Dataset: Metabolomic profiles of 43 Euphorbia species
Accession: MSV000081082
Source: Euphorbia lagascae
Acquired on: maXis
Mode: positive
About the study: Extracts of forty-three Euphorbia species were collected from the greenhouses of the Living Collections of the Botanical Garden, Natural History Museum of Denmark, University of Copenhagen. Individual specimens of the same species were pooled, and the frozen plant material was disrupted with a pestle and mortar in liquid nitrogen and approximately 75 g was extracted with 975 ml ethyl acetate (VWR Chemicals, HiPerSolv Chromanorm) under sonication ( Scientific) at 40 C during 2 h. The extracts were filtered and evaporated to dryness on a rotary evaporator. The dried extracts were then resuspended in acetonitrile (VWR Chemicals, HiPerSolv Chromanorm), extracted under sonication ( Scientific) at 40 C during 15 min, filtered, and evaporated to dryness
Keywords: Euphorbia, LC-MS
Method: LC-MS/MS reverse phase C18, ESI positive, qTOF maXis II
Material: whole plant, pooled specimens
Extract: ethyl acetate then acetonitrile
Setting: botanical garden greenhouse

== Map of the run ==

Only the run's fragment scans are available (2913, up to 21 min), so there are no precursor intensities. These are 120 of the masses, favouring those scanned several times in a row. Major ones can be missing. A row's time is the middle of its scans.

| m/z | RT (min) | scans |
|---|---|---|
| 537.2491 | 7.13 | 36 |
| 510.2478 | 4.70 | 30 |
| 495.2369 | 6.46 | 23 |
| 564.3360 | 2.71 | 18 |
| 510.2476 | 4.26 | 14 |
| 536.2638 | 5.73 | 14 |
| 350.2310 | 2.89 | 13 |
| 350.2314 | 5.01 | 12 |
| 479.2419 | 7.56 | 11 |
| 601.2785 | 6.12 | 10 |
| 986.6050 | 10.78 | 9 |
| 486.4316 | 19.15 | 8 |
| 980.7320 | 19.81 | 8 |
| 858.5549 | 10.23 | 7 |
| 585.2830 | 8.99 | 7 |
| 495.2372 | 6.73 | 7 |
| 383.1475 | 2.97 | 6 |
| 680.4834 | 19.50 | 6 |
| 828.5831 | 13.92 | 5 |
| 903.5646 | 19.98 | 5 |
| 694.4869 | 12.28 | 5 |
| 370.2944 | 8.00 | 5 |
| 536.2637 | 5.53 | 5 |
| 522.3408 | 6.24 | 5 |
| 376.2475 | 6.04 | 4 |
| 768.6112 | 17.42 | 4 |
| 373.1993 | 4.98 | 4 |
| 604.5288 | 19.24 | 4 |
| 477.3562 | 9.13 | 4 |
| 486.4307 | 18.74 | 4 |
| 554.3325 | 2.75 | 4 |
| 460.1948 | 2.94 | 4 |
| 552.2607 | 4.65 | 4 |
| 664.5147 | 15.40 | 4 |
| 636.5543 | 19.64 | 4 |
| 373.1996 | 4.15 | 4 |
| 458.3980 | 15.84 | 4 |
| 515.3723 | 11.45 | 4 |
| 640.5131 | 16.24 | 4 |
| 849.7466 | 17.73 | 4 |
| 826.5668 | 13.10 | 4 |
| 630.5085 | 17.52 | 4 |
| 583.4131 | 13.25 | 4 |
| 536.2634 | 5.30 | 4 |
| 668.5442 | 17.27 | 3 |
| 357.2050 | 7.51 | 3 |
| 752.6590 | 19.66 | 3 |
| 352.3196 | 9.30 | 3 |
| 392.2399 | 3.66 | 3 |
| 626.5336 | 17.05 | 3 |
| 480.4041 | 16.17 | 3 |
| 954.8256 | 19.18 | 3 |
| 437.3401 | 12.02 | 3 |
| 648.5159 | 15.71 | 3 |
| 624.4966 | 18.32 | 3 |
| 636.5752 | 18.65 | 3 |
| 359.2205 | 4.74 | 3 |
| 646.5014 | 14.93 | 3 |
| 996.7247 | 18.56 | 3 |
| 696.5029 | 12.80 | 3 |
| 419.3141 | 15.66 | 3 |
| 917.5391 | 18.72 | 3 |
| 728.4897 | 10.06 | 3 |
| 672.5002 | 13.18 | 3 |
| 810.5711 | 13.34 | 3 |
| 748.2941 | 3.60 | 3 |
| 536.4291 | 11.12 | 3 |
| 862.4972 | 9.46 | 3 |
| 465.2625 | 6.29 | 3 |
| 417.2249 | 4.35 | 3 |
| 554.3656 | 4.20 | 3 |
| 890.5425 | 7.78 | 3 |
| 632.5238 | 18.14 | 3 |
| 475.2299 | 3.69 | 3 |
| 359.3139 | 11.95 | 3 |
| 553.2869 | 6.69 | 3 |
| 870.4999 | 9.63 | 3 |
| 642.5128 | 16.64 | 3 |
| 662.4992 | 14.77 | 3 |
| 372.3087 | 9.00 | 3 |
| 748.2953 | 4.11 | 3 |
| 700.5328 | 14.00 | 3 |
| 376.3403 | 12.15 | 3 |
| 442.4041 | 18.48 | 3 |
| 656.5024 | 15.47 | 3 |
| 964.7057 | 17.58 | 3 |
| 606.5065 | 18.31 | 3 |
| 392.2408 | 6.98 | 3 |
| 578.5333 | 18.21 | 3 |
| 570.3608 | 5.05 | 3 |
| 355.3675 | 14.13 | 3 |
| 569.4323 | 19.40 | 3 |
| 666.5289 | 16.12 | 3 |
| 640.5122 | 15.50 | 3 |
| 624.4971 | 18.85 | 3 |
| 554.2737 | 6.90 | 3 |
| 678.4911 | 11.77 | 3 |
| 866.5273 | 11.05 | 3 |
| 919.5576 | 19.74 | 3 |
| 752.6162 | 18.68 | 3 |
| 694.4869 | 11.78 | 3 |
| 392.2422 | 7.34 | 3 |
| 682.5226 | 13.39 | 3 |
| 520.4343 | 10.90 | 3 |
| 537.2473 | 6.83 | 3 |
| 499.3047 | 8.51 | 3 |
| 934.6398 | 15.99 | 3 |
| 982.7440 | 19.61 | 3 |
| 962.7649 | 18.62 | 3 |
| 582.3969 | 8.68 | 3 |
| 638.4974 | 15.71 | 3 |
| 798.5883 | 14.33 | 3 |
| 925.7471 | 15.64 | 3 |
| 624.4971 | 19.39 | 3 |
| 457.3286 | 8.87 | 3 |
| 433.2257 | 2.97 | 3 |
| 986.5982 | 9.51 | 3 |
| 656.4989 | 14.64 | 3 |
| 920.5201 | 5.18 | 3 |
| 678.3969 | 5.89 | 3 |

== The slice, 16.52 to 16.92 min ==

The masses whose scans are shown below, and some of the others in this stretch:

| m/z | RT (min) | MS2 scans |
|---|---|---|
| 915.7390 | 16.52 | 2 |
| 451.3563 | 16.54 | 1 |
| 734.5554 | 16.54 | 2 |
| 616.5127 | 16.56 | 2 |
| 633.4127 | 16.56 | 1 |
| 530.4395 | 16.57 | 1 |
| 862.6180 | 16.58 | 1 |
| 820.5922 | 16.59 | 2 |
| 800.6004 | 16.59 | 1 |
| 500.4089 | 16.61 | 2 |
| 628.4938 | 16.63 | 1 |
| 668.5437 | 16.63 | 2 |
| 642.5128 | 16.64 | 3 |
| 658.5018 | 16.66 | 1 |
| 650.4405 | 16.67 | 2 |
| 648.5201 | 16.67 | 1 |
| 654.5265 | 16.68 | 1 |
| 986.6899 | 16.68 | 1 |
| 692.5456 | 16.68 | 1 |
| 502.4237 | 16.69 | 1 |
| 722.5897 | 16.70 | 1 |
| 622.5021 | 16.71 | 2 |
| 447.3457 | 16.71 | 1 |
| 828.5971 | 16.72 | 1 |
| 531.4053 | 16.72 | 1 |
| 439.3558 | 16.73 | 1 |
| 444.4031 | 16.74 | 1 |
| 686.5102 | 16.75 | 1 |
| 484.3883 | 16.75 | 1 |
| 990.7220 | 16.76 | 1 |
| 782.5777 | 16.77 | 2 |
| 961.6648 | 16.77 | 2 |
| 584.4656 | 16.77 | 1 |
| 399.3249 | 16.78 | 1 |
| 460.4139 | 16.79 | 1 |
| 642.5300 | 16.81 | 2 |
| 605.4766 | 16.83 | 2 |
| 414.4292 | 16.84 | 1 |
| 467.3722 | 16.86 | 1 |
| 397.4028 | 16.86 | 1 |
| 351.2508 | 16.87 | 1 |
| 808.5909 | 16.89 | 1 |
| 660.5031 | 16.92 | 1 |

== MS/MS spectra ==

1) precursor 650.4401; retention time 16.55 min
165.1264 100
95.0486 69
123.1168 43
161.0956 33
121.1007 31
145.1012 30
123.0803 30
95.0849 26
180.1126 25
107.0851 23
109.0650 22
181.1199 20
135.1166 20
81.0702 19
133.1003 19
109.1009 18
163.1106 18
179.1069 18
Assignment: Ion formula probably C40H60NO6+. This ion alone may not settle the call.
Peak assignments: m/z 181.1199 C11H17O2+; m/z 180.1126 C11H16O2+•; m/z 165.1264 C11H17O+; m/z 163.1106 C11H15O+; m/z 161.0956 C11H13O+; m/z 123.1168 C9H15+; m/z 123.0803 C8H11O+; m/z 109.1009 C8H13+; m/z 107.0851 C8H11+; m/z 95.0849 C7H11+; m/z 95.0486 C6H7O+; m/z 81.0702 C6H9+

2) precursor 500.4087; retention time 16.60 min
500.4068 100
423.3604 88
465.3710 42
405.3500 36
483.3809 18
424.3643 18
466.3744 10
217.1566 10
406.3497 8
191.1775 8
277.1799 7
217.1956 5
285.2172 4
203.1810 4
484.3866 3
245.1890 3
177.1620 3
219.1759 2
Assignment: C32H54NO3+; most likely C32H50O3 as [M+NH4]+. No structure assigned.
Peak assignments: m/z 500.4068 C32H54NO3+ precursor; m/z 483.3809 C32H51O3+; m/z 465.3710 C32H49O2+; m/z 423.3604 C30H47O+; m/z 405.3500 C30H45+; m/z 217.1566 C15H21O+; m/z 191.1775 C14H23+

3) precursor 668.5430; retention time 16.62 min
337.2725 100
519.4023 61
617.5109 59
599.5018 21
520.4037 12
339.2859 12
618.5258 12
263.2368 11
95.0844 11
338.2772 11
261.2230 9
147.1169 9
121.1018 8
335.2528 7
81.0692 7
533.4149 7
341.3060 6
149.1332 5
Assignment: Ion formula probably C39H74NO7+.

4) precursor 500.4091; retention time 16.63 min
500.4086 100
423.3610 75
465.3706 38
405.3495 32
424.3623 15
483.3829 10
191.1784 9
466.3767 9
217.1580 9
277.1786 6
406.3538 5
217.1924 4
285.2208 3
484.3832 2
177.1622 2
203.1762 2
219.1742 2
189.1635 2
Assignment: C32H54NO3+; most likely C32H50O3 as [M+NH4]+. No structure assigned.
Peak assignments: m/z 500.4086 C32H54NO3+ precursor; m/z 465.3706 C32H49O2+; m/z 423.3610 C30H47O+; m/z 405.3495 C30H45+; m/z 277.1786 C17H25O3+; m/z 217.1924 C16H25+; m/z 217.1580 C15H21O+; m/z 191.1784 C14H23+

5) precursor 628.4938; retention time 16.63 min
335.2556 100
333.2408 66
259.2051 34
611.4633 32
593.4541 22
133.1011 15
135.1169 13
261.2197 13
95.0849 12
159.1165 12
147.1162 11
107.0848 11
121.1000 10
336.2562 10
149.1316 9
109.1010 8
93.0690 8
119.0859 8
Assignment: [M+NH4]+ of DG 18:3_18:4, C39H62O5 (rule-based lipid annotation).
Peak assignments: m/z 611.4633 C39H63O5+; m/z 593.4541 C39H61O4+; m/z 335.2556 C21H35O3+; m/z 333.2408 C21H33O3+; m/z 261.2197 C18H29O+; m/z 259.2051 C18H27O+; m/z 159.1165 C12H15+; m/z 109.1010 C8H13+; m/z 107.0848 C8H11+; m/z 95.0849 C7H11+; m/z 93.0690 C7H9+

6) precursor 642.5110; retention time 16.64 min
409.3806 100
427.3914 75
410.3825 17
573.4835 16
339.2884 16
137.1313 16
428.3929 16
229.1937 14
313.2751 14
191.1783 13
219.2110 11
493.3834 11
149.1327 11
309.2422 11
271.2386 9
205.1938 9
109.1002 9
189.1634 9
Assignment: By mass alone: 137.1313 C10H17+, 109.1002 C8H13+. Formula: undetermined. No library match.

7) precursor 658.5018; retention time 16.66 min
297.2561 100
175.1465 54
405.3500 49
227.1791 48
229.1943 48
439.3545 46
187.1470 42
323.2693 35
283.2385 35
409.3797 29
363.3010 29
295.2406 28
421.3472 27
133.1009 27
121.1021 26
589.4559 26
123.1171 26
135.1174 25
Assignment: Formula: undetermined. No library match.

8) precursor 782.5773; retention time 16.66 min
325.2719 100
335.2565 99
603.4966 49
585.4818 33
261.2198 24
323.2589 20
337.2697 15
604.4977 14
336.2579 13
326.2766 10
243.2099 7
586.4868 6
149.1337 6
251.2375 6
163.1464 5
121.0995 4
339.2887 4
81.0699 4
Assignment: Formula only (level 4): ion C44H80NO10+; adduct uncertain.
Peak assignments: m/z 585.4818 C38H65O4+; m/z 337.2697 C21H37O3+; m/z 335.2565 C21H35O3+; m/z 325.2719 C20H37O3+; m/z 323.2589 C23H33N+•; m/z 261.2198 C18H29O+; m/z 243.2099 C18H27+; m/z 163.1464 C12H19+; m/z 81.0699 C6H9+

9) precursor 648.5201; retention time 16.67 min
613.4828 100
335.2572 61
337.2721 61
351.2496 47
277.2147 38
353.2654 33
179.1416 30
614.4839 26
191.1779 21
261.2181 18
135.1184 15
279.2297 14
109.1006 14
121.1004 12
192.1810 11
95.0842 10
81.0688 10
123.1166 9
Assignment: Ion formula C39H70NO6+; adduct and structure open. Class: Glycerolipids.
Peak assignments: m/z 353.2654 C21H37O4+; m/z 351.2496 C21H35O4+; m/z 337.2721 C21H37O3+; m/z 335.2572 C21H35O3+; m/z 279.2297 C18H31O2+; m/z 277.2147 C18H29O2+; m/z 261.2181 C18H29O+; m/z 191.1779 C14H23+; m/z 179.1416 C12H19O+; m/z 123.1166 C9H15+; m/z 109.1006 C8H13+; m/z 95.0842 C7H11+; m/z 81.0688 C6H9+

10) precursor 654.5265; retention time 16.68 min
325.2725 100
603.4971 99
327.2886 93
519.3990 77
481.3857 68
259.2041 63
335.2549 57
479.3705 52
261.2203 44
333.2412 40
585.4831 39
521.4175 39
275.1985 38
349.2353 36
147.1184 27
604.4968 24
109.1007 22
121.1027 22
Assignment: By mass alone: 109.1007 C8H13+. Tentative formulas, best first: C38H72NO7+ 0.44. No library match.

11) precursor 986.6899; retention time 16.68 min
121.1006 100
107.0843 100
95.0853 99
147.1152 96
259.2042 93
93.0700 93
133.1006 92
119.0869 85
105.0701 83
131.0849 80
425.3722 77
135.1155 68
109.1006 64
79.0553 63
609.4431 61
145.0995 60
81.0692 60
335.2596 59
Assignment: Ion formula probably C57H96NO12+.
Peak assignments: m/z 425.3722 C30H49O+; m/z 335.2596 C24H33N+•; m/z 259.2042 C18H27O+; m/z 145.0995 C11H13+; m/z 131.0849 C10H11+; m/z 109.1006 C8H13+; m/z 107.0843 C8H11+; m/z 95.0853 C7H11+; m/z 93.0700 C7H9+; m/z 81.0692 C6H9+

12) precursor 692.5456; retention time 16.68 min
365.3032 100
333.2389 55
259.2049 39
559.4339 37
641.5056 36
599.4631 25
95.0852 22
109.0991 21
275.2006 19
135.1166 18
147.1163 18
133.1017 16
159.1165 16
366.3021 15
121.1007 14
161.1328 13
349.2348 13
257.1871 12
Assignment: Ion formula probably C41H74NO7+.
Peak assignments: m/z 599.4631 C38H63O5+; m/z 365.3032 C23H41O3+; m/z 349.2348 C21H33O4+; m/z 333.2389 C21H33O3+; m/z 259.2049 C18H27O+; m/z 257.1871 C18H25O+; m/z 159.1165 C12H15+; m/z 95.0852 C7H11+

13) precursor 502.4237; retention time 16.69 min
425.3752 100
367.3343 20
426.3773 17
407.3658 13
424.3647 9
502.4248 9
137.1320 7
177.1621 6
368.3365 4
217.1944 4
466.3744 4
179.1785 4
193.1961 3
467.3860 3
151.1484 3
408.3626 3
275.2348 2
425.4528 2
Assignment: C32H56NO3+; most likely C32H52O3 as [M+NH4]+. No structure assigned. Class: Prenol lipids.
Peak assignments: m/z 502.4248 C32H56NO3+ precursor; m/z 425.3752 C30H49O+; m/z 407.3658 C30H47+; m/z 367.3343 C27H43+; m/z 177.1621 C13H21+; m/z 137.1320 C10H17+

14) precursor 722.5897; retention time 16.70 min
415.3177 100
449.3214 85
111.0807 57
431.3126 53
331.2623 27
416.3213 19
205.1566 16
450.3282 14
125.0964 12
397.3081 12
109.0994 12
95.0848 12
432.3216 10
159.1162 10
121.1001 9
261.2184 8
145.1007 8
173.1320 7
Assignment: By mass alone: 173.1320 C13H17+, 159.1162 C12H15+, 145.1007 C11H13+, 109.0994 C8H13+, 95.0848 C7H11+. Formula: undetermined. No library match.

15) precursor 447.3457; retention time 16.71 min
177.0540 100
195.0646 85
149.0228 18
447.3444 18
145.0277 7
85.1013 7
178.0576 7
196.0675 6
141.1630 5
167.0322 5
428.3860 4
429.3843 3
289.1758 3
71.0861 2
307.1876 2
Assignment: Ion formula probably C28H47O4+.
Peak assignments: m/z 447.3444 C28H47O4+ precursor; m/z 195.0646 C10H11O4+; m/z 177.0540 C10H9O3+; m/z 167.0322 C8H7O4+; m/z 149.0228 C8H5O3+; m/z 145.0277 C9H5O2+; m/z 141.1630 C10H21+; m/z 85.1013 C6H13+

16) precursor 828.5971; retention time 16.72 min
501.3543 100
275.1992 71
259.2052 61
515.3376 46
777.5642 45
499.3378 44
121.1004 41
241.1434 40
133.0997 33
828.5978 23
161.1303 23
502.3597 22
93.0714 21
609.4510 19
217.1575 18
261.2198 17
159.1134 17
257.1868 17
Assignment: Formula: undetermined. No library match.

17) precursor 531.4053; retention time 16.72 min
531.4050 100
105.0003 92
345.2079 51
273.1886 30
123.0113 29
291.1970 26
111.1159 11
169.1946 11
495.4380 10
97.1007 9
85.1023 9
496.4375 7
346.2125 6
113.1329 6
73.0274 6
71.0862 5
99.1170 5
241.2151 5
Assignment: Level 2: C30H58O5S | [M+H]+ | CCCCCCCCCCCCOC(=O)CCSCCC(=O)OCCCCCCC(O)CCCCC The spectrum does not place double bonds or branches. (Organic acids and derivatives / Carboxylic acids and derivatives).
Peak assignments: m/z 531.4050 C30H59O5S+ precursor; m/z 345.2079 C18H33O4S+; m/z 291.1970 C15H31O3S+; m/z 241.2151 C15H29O2+; m/z 169.1946 C12H25+; m/z 111.1159 C8H15+; m/z 105.0003 C3H5O2S+; m/z 99.1170 C7H15+; m/z 97.1007 C7H13+; m/z 73.0274 C3H5O2+

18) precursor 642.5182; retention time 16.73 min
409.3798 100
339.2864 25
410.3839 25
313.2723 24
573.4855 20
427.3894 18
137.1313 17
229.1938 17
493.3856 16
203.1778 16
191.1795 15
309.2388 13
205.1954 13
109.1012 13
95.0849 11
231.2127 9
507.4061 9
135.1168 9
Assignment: By mass alone: 137.1313 C10H17+, 109.1012 C8H13+, 95.0849 C7H11+. Formula: undetermined. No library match.

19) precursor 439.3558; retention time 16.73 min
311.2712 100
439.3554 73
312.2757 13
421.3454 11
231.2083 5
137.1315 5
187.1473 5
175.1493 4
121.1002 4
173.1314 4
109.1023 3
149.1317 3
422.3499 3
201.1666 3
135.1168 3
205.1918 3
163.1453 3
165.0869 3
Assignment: Ion formula C30H47O2+; adduct and structure open. Class: Prenol lipids.
Peak assignments: m/z 439.3554 C30H47O2+ precursor; m/z 421.3454 C30H45O+; m/z 311.2712 C23H35+; m/z 231.2083 C17H27+; m/z 187.1473 C14H19+; m/z 137.1315 C10H17+

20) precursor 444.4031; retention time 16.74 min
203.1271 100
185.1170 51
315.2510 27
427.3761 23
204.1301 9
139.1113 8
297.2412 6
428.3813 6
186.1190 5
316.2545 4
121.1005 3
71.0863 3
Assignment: C26H54NO4+; most likely C26H50O4 as [M+NH4]+. No structure assigned. Class: Fatty Acyls.
Structure candidates for C26H50O4 [M+NH4]+, most likely first: bis (2ethylhexyl) sebacate, CCCCC(CC)COC(=O)CCCCCCCCC(=O)OCC(CC)CCCC: 0.22; Dioctyl sebacate, CCCCCCCCOC(=O)CCCCCCCCC(=O)OCCCCCCCC: 0.08; other: 0.70
Peak assignments: m/z 427.3761 C26H51O4+; m/z 315.2510 C18H35O4+; m/z 203.1271 C10H19O4+; m/z 139.1113 C9H15O+

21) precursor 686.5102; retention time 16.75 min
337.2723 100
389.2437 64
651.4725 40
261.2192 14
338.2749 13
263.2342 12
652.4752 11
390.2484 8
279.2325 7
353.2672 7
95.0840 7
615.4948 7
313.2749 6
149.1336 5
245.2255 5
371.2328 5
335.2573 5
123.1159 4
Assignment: Neutral losses: H2O + NH3 to 651.4725. By mass alone: 95.0840 C7H11+. Formula: undetermined. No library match.

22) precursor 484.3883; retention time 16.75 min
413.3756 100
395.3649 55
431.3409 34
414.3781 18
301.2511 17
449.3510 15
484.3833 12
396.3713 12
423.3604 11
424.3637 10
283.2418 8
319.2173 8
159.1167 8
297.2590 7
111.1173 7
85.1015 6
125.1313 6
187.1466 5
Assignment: Ion formula probably C29H55ClNO2+.
Peak assignments: m/z 484.3833 C29H55ClNO2+ precursor; m/z 449.3510 C29H50ClO+; m/z 431.3409 C29H48Cl+; m/z 396.3713 C29H48+•; m/z 187.1466 C14H19+; m/z 125.1313 C9H17+; m/z 85.1015 C6H13+

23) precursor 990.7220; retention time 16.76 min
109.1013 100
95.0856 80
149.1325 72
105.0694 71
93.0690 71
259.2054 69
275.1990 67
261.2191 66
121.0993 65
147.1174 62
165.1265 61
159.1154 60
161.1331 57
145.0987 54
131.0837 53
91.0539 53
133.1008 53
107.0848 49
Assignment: Ion formula probably C57H100NO12+.
Peak assignments: m/z 275.1990 C18H27O2+; m/z 261.2191 C18H29O+; m/z 165.1265 C11H17O+; m/z 159.1154 C12H15+; m/z 131.0837 C10H11+; m/z 107.0848 C8H11+; m/z 105.0694 C8H9+; m/z 95.0856 C7H11+; m/z 93.0690 C7H9+; m/z 91.0539 C7H7+

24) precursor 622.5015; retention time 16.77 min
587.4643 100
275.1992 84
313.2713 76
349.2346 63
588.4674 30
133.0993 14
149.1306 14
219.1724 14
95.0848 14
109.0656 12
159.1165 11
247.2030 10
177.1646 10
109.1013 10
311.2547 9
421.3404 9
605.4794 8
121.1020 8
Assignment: Ion formula probably C37H68NO6+.
Peak assignments: m/z 587.4643 C37H63O5+; m/z 349.2346 C21H33O4+; m/z 313.2713 C19H37O3+; m/z 311.2547 C19H35O3+; m/z 275.1992 C18H27O2+; m/z 247.2030 C17H27O+; m/z 219.1724 C15H23O+; m/z 159.1165 C12H15+; m/z 109.1013 C8H13+; m/z 95.0848 C7H11+

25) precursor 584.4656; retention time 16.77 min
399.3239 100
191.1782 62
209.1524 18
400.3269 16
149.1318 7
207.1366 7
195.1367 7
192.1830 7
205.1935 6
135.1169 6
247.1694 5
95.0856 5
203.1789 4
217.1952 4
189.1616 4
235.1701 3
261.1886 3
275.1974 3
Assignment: Ion formula probably C37H62NO4+.
Peak assignments: m/z 399.3239 C27H43O2+; m/z 209.1524 C13H21O2+; m/z 207.1366 C13H19O2+; m/z 205.1935 C15H25+; m/z 203.1789 C15H23+; m/z 195.1367 C12H19O2+; m/z 191.1782 C14H23+; m/z 95.0856 C7H11+

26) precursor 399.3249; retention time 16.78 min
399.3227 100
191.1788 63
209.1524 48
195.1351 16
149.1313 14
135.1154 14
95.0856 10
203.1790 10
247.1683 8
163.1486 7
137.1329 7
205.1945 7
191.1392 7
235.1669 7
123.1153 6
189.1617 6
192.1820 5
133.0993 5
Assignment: Ion formula probably C27H43O2+.
Peak assignments: m/z 399.3227 C27H43O2+ precursor; m/z 247.1683 C16H23O2+; m/z 235.1669 C15H23O2+; m/z 209.1524 C13H21O2+; m/z 205.1945 C15H25+; m/z 203.1790 C15H23+; m/z 191.1788 C14H23+; m/z 189.1617 C14H21+; m/z 123.1153 C9H15+; m/z 95.0856 C7H11+

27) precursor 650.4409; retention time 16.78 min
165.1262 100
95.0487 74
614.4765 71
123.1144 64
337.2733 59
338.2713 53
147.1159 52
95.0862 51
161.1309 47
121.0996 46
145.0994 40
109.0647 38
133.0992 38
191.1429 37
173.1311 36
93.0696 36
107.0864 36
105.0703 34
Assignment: Ion formula probably C40H60NO6+.
Peak assignments: m/z 337.2733 C24H35N+•; m/z 173.1311 C13H17+; m/z 165.1262 C11H17O+; m/z 145.0994 C11H13+; m/z 109.0647 C7H9O+; m/z 95.0487 C6H7O+; m/z 93.0696 C7H9+

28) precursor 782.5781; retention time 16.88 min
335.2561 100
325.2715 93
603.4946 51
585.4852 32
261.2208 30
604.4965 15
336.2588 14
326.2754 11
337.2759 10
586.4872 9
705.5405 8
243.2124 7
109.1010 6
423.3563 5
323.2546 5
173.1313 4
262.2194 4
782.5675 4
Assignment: Fragments are those of a monogalactosyldiacylglycerol. Mass fits MGDG 17:1_18:3, C44H76O10, as [M+NH4]+.
Peak assignments: m/z 782.5675 C44H80NO10+ precursor; m/z 603.4946 C38H67O5+; m/z 585.4852 C38H65O4+; m/z 335.2561 C21H35O3+; m/z 325.2715 C20H37O3+; m/z 323.2546 C20H35O3+; m/z 173.1313 C13H17+; m/z 109.1010 C8H13+

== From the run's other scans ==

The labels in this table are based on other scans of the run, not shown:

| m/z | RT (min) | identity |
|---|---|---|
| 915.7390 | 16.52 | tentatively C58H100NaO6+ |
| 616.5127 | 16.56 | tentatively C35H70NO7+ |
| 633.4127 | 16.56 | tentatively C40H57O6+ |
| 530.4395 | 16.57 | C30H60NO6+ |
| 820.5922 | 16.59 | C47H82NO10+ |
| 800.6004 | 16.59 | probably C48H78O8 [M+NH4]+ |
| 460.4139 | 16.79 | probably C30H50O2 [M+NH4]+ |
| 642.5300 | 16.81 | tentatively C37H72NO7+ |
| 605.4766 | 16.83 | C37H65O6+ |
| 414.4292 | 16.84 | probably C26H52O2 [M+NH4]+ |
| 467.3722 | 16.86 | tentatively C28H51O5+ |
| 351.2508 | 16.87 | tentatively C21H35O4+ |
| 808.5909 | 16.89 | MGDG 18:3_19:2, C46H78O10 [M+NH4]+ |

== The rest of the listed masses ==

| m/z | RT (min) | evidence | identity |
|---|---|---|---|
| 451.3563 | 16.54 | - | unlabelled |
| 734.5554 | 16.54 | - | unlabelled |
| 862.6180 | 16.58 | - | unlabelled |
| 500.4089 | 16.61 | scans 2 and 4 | probably C32H50O3 [M+NH4]+ |
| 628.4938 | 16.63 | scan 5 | DG 18:3_18:4, C39H62O5 [M+NH4]+ |
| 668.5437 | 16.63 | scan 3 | tentatively C39H74NO7+ |
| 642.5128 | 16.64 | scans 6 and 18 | unlabelled |
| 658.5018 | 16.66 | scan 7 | unlabelled |
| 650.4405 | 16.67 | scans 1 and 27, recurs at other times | tentatively C40H60NO6+ (perhaps background, or a peak's tail) |
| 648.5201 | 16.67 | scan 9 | C39H70NO6+ |
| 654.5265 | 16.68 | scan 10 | unlabelled |
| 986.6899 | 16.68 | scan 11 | tentatively C57H96NO12+ |
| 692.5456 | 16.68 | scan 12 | tentatively C41H74NO7+ |
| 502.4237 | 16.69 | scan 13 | probably C32H52O3 [M+NH4]+ |
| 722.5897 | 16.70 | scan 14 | unlabelled |
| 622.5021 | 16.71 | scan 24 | tentatively C37H68NO6+ |
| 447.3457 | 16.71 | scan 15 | tentatively C28H47O4+ |
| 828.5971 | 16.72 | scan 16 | unlabelled |
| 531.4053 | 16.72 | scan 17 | putatively CCCCCCCCCCCCOC(=O)CCSCCC(=O)OCCCCCCC(O)CCCCC or an isomer, C30H58O5S [M+H]+, usually a lab contaminant |
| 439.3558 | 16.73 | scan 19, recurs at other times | C30H47O2+ (perhaps background, or a peak's tail) |
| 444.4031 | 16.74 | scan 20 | probably C26H50O4 [M+NH4]+ |
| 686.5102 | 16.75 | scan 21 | unlabelled |
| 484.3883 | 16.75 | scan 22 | tentatively C29H55ClNO2+ |
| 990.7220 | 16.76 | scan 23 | tentatively C57H100NO12+ |
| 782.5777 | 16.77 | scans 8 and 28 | MGDG 17:1_18:3, C44H76O10 [M+NH4]+ |
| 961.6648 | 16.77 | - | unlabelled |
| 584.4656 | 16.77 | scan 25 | tentatively C37H62NO4+ |
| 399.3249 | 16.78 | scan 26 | tentatively C27H43O2+ |
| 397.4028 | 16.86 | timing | probably [M+H]+ of the molecule that gives 414.4292 (C26H52O2) |
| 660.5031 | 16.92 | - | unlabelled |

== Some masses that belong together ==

- At 16.84 min, 2 masses probably come from one molecule, C26H52O2: 414.4292 [M+NH4]+ and 397.4028 [M+H]+.